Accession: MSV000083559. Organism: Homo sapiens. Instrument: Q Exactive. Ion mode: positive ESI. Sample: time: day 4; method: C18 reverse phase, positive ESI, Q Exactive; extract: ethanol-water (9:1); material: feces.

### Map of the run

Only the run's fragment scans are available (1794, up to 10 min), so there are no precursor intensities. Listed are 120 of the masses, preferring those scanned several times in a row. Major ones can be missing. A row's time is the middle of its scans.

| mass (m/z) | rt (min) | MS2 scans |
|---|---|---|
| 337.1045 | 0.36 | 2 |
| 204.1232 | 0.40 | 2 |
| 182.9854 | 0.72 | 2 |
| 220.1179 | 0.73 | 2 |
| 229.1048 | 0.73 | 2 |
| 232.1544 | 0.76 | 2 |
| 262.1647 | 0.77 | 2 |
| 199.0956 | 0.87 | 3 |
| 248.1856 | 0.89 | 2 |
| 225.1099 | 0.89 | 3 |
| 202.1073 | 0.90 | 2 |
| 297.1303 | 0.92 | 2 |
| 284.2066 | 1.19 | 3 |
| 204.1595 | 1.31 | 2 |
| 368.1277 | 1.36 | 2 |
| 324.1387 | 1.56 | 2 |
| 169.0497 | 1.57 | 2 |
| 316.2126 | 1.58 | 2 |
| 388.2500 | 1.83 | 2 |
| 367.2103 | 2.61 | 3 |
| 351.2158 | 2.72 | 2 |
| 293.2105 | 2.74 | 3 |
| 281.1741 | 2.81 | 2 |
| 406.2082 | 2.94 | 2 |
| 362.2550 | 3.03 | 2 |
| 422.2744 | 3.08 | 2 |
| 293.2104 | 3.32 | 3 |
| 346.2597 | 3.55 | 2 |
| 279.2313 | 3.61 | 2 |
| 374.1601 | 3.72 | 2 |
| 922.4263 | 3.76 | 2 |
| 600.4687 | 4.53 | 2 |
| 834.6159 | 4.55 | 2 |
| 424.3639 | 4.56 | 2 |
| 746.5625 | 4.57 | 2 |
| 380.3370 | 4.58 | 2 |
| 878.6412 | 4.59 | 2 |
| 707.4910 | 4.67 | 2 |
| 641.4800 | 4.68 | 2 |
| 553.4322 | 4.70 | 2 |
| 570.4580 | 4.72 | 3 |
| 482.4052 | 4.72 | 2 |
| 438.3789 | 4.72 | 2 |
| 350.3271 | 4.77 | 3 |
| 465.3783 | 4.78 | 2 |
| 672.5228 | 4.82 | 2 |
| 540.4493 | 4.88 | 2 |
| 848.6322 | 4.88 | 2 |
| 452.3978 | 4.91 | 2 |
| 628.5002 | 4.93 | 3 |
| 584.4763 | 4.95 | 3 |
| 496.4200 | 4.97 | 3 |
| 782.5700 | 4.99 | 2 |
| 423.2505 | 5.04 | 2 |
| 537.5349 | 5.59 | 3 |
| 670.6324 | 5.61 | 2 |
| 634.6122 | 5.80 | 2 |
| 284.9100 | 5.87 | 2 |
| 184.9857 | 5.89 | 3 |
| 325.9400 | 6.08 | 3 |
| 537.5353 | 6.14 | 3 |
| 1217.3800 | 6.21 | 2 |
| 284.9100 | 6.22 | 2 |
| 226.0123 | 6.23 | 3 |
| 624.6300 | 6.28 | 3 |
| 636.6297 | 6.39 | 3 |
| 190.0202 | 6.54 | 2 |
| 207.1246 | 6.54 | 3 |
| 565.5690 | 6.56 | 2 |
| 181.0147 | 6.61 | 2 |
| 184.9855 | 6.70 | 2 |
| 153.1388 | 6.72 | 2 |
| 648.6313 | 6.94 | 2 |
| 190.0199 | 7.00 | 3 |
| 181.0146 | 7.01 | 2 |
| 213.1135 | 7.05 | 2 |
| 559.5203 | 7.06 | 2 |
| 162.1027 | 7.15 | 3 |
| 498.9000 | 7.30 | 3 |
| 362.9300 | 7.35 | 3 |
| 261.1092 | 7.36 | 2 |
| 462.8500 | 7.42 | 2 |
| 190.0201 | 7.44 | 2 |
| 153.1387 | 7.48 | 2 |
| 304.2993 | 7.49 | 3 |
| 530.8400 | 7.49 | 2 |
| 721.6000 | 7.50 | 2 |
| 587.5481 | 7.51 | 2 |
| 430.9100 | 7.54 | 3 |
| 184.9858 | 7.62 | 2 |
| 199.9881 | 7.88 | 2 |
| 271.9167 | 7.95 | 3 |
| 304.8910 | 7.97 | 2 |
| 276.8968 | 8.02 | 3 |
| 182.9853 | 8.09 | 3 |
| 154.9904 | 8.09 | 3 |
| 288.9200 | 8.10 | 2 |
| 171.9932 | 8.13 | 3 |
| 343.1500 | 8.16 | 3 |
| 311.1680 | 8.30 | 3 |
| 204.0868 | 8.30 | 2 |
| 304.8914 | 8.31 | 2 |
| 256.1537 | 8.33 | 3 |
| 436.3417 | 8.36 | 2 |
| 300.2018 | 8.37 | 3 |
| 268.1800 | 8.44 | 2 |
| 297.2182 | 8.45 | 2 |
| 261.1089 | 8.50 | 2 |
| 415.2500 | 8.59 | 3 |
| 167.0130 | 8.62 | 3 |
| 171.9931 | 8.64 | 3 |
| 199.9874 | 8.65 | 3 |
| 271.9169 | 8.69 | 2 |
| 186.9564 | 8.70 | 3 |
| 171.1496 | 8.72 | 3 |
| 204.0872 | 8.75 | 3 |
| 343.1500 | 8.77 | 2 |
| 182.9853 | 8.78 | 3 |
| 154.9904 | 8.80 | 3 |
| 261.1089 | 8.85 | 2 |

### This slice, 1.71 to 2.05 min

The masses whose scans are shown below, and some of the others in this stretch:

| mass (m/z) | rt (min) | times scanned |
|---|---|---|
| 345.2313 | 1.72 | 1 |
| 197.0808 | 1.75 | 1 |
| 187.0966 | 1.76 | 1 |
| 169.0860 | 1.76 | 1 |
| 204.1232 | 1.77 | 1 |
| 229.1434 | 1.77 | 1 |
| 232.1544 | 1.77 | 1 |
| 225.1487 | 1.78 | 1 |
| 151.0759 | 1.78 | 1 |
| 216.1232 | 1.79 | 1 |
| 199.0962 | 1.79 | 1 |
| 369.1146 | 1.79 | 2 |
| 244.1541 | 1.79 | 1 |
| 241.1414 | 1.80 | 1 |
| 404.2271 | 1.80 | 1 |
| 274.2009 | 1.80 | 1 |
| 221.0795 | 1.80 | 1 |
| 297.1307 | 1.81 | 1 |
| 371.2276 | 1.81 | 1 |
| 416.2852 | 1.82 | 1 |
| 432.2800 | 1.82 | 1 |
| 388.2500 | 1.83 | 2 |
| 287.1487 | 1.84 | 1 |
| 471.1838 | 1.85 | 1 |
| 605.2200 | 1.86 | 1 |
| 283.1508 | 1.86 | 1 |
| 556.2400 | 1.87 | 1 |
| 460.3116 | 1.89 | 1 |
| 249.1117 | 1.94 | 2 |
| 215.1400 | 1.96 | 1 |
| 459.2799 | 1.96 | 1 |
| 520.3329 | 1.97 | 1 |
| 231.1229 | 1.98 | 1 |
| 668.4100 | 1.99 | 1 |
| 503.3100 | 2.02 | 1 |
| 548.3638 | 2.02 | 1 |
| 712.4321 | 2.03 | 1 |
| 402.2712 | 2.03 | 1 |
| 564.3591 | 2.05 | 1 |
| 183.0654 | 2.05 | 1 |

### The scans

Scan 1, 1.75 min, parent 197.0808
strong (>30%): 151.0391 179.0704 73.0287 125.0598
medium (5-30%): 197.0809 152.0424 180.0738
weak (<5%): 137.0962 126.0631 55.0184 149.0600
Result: Peaks explained: 179.0704 C10H11O3+, 151.0391 C8H7O3+, 125.0598 C7H9O2+, 73.0287 C3H5O2+. Composition C10H13O4+; not identified further. Likely class: Organooxygen compounds.

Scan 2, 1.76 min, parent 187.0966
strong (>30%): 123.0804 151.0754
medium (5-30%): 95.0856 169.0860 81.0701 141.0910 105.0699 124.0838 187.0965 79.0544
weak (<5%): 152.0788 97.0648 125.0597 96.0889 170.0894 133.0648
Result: Composition C9H15O4+; not identified further.

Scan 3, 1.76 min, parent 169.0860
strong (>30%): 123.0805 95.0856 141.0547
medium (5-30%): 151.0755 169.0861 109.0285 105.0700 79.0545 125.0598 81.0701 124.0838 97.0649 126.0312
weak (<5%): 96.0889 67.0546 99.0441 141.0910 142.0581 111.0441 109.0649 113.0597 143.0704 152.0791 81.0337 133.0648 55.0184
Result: Fragments: 123.0805 C8H11O+, 95.0856 C7H11+. Level 3: related to the [M+H]+ ion of Terrein, CCCC1CC(=O)C(=O)C1=O, with +CH2 (+14.0157 Da). That gives C9H12O3 ([M+H]+). The scaffold is a hypothesis.

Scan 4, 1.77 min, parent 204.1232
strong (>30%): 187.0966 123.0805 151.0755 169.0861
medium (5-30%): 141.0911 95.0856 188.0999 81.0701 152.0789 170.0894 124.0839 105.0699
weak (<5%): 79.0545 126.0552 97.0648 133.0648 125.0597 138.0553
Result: Fragments: 187.0966 C9H15O4+, 123.0805 C8H11O+. Composition C9H18NO4+; not identified further.

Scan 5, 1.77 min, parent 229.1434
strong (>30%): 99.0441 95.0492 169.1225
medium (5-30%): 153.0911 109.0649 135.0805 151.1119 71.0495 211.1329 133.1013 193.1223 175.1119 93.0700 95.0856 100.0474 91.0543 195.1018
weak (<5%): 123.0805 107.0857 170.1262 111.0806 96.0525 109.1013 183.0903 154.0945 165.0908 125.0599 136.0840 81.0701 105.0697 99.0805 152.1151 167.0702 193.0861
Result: Likely formula C12H20O4 ([M+H]+, ion C12H21O4+).

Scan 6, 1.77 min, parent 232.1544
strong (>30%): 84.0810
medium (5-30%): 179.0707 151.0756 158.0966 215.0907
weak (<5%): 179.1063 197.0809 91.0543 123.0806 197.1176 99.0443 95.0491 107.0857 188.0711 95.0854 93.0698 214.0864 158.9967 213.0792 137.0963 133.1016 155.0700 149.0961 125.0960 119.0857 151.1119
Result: Composition C11H22NO4+; not identified further.

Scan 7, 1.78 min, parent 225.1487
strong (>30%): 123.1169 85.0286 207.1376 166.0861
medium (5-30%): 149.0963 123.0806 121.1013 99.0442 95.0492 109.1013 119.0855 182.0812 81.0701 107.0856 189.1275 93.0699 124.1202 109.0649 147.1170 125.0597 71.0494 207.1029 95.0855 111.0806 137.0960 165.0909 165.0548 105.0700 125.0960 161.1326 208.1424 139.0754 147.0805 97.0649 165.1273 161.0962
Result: Fragments: 207.1376 C13H19O2+, 123.1169 C9H15+, 85.0286 C4H5O2+. Composition C13H21O3+; not identified further.

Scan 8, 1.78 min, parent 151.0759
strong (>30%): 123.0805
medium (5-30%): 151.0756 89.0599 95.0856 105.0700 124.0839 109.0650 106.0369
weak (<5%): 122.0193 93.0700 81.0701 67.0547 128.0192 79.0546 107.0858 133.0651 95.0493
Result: Comes out with scan 3, and the two masses fit one molecule, C9H12O3, as [M+H]+ there and [M+H-H2O]+ here. The ion is then C9H11O2+.

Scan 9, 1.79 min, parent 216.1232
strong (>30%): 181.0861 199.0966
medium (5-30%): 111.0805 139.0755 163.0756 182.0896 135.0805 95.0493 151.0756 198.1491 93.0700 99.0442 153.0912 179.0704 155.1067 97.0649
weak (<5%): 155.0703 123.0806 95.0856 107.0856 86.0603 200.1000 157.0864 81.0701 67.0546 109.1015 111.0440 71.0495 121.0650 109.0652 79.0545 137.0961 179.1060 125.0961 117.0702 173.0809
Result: Peaks explained: 199.0966 C10H15O4+, 181.0861 C10H13O3+. Likely formula C10H14O4 ([M+NH4]+, ion C10H18NO4+).
Candidates for C10H14O4 [M+NH4]+, with the chance of each: 0.15 1-(2-methyl-5-oxooxolan-2-yl)pentane-1,4-dione, CC(=O)CCC(=O)C1(C)CCC(=O)O1 | 0.03 5-methyl-5-[(5-oxooxolan-2-yl)methyl]oxolan-2-one, CC1(CC2CCC(=O)O2)CCC(=O)O1 | 0.82 none of these

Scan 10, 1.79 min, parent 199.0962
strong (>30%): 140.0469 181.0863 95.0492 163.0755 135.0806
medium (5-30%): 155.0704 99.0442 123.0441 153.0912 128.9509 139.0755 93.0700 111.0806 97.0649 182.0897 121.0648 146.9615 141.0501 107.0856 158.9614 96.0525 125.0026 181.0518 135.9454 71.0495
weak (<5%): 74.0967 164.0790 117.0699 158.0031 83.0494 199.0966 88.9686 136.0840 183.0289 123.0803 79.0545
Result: Comes out with scan 9, and the two masses fit one molecule, C10H14O4, as [M+NH4]+ there and [M+H]+ here. That would make the ion C10H15O4+.

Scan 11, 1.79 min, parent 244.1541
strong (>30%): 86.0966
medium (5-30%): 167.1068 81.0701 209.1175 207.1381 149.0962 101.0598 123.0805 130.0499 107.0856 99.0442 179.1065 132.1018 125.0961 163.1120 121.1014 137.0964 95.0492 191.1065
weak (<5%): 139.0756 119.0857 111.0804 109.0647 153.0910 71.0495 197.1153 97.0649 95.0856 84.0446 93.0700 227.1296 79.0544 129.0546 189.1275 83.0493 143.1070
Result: Fragments: 209.1175 C12H17O3+, 167.1068 C10H15O2+, 149.0962 C10H13O+, 101.0598 C5H9O2+, 86.0966 C5H12N+, 81.0701 C6H9+. Composition C12H22NO4+; not identified further.

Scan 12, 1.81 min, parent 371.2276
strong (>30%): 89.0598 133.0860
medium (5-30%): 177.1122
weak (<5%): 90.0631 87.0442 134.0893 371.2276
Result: Octaethylene glycol, OCCOCCOCCOCCOCCOCCOCCOCCO; C16H34O9, [M+H]+. No standard was run. Likely class: Organooxygen compounds.
Candidates for C16H34O9 [M+H]+, with the chance of each: 0.92 Octaethylene glycol, OCCOCCOCCOCCOCCOCCOCCOCCO | 0.08 none of these

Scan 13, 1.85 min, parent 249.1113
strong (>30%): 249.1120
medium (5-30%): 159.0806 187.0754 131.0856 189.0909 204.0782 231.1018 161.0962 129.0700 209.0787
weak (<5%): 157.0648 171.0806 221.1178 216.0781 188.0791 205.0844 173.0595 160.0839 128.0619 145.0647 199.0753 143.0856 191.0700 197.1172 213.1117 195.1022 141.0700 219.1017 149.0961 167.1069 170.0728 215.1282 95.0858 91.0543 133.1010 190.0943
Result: Composition C14H17O4+; not identified further.

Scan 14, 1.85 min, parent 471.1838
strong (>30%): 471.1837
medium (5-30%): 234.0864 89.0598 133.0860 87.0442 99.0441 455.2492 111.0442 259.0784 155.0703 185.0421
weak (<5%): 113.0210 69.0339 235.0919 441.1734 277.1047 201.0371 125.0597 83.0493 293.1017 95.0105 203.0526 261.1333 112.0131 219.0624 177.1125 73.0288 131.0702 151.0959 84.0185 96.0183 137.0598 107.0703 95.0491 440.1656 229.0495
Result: Likely formula C20H32O11 ([M+Na]+, ion C20H32NaO11+).
Candidates for C20H32O11 [M+Na]+, with the chance of each: 0.12 COc1cc(OC(CO)COC2OC(CO)C(O)C(O)C2O)c(OC)cc1CCCO | 0.11 COc1cc(CCCO)cc(OC)c1OC(CO)COC1OC(CO)C(O)C(O)C1O (in silico) | 0.77 none of these

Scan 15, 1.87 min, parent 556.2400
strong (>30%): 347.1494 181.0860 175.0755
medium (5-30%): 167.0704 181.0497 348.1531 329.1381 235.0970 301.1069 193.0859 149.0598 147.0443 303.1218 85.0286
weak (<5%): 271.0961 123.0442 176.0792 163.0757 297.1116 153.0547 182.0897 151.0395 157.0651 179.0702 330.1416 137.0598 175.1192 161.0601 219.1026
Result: Fragment formulas: 347.1494 C19H23O6+, 329.1381 C19H21O5+, 181.0860 C10H13O3+, 181.0497 C9H9O4+, 175.0755 C11H11O2+, 167.0704 C9H11O3+. Likely formula C26H34O12 ([M+NH4]+, ion C26H38NO12+). Likely class: 2-arylbenzofuran flavonoids.

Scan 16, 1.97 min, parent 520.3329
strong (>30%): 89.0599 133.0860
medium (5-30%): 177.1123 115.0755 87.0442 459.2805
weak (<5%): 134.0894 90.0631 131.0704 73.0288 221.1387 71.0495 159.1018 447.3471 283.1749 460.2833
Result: Level 2: undecaethylene glycol | C22H46O12 | [M+NH4]+ | OCCOCCOCCOCCOCCOCCOCCOCCOCCOCCOCCO

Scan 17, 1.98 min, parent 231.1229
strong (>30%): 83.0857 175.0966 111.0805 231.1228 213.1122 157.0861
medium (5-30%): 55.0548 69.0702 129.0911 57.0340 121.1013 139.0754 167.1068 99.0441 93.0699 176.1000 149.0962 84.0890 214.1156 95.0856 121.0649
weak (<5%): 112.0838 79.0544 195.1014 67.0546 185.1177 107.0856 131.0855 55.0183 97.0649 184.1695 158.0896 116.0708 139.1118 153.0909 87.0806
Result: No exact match. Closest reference: Suberyl glycine, O=C(O)CCCCCCC(=O)NCC(=O)O ([M+H]+ 232.1179), shifted by -0.9952 (+CH -N). So [M+H]+ of C11H18O5. The formula is firmer than the structure.

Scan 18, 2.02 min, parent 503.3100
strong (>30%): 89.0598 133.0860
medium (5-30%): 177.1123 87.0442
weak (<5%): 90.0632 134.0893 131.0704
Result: Appears at about the same time as scan 16, and the two masses fit one molecule, C22H46O12, as [M+NH4]+ there and [M+H]+ here. Assigned product ions: 177.1123 C8H17O4+, 133.0860 C6H13O3+, 89.0598 C4H9O2+, 87.0442 C4H7O2+. Neutral formula C22H46O12 ([M+H]+); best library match undecaethylene glycol, SMILES OCCOCCOCCOCCOCCOCCOCCOCCOCCOCCOCCO.

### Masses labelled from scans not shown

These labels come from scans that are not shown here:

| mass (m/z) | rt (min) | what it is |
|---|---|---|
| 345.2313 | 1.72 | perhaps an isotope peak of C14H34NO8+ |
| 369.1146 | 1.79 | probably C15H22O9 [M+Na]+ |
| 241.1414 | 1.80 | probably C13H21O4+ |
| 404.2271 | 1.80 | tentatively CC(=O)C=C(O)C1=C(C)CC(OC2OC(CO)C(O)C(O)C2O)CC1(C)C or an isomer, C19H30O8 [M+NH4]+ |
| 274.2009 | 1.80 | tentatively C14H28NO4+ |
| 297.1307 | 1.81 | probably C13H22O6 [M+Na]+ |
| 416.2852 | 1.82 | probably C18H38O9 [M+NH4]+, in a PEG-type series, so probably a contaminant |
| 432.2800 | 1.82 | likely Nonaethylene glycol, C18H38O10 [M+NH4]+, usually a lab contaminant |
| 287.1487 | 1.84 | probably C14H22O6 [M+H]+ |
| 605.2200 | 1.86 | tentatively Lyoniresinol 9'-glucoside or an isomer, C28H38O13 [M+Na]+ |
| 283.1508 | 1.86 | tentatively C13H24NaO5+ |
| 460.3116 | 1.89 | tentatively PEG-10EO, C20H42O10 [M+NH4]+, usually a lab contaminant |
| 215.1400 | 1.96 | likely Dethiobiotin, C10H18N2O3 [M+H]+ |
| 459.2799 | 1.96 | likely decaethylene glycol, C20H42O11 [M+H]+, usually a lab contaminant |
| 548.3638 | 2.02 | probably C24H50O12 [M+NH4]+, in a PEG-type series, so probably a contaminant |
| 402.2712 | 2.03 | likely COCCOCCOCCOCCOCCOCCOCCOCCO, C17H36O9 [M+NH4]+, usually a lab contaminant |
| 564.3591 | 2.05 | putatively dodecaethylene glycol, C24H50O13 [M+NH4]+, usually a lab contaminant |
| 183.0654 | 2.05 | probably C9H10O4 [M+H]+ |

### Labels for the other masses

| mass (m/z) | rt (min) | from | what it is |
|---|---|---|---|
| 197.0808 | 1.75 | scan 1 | C10H13O4+ |
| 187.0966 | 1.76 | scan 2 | C9H15O4+ |
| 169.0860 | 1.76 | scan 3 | probably C9H12O3 [M+H]+ |
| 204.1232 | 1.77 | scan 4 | C9H18NO4+ |
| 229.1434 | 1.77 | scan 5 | probably C12H20O4 [M+H]+ |
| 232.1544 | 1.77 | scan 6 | C11H22NO4+ |
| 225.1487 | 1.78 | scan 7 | C13H21O3+ |
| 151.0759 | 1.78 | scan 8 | C9H11O2+ |
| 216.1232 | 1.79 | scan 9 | probably C10H14O4 [M+NH4]+ |
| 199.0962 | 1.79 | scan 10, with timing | probably [M+H]+ of the molecule that gives 216.1232 (C10H14O4) |
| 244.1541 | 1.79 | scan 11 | C12H22NO4+ |
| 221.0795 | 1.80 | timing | probably [M+Na]+ of the molecule that gives 216.1232 (C10H14O4) |
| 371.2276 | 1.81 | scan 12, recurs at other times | Octaethylene glycol, C16H34O9 [M+H]+, usually a lab contaminant (perhaps background, or a peak's tail) |
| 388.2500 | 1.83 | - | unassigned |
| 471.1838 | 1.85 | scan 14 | probably C20H32O11 [M+Na]+ |
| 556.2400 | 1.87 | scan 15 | probably C26H34O12 [M+NH4]+ |
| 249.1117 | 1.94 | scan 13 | C14H17O4+ |
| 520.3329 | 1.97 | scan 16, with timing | probably [M+NH4]+ of the molecule that gives 503.3100 (putatively undecaethylene glycol), usually a lab contaminant |
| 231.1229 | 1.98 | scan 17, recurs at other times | probably C11H18O5 [M+H]+ (perhaps background, or a peak's tail) |
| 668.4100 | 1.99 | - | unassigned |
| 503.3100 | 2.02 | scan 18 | putatively undecaethylene glycol, C22H46O12 [M+H]+, usually a lab contaminant |
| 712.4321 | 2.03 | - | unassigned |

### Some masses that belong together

- At 1.79 min, 3 masses probably come from one molecule, C10H14O4: 216.1232 [M+NH4]+, 199.0962 [M+H]+ and 221.0795 [M+Na]+.
- At 2.02 min, 2 masses probably come from one molecule, putatively undecaethylene glycol (C22H46O12), usually a lab contaminant: 503.3100 [M+H]+ and 520.3329 [M+NH4]+.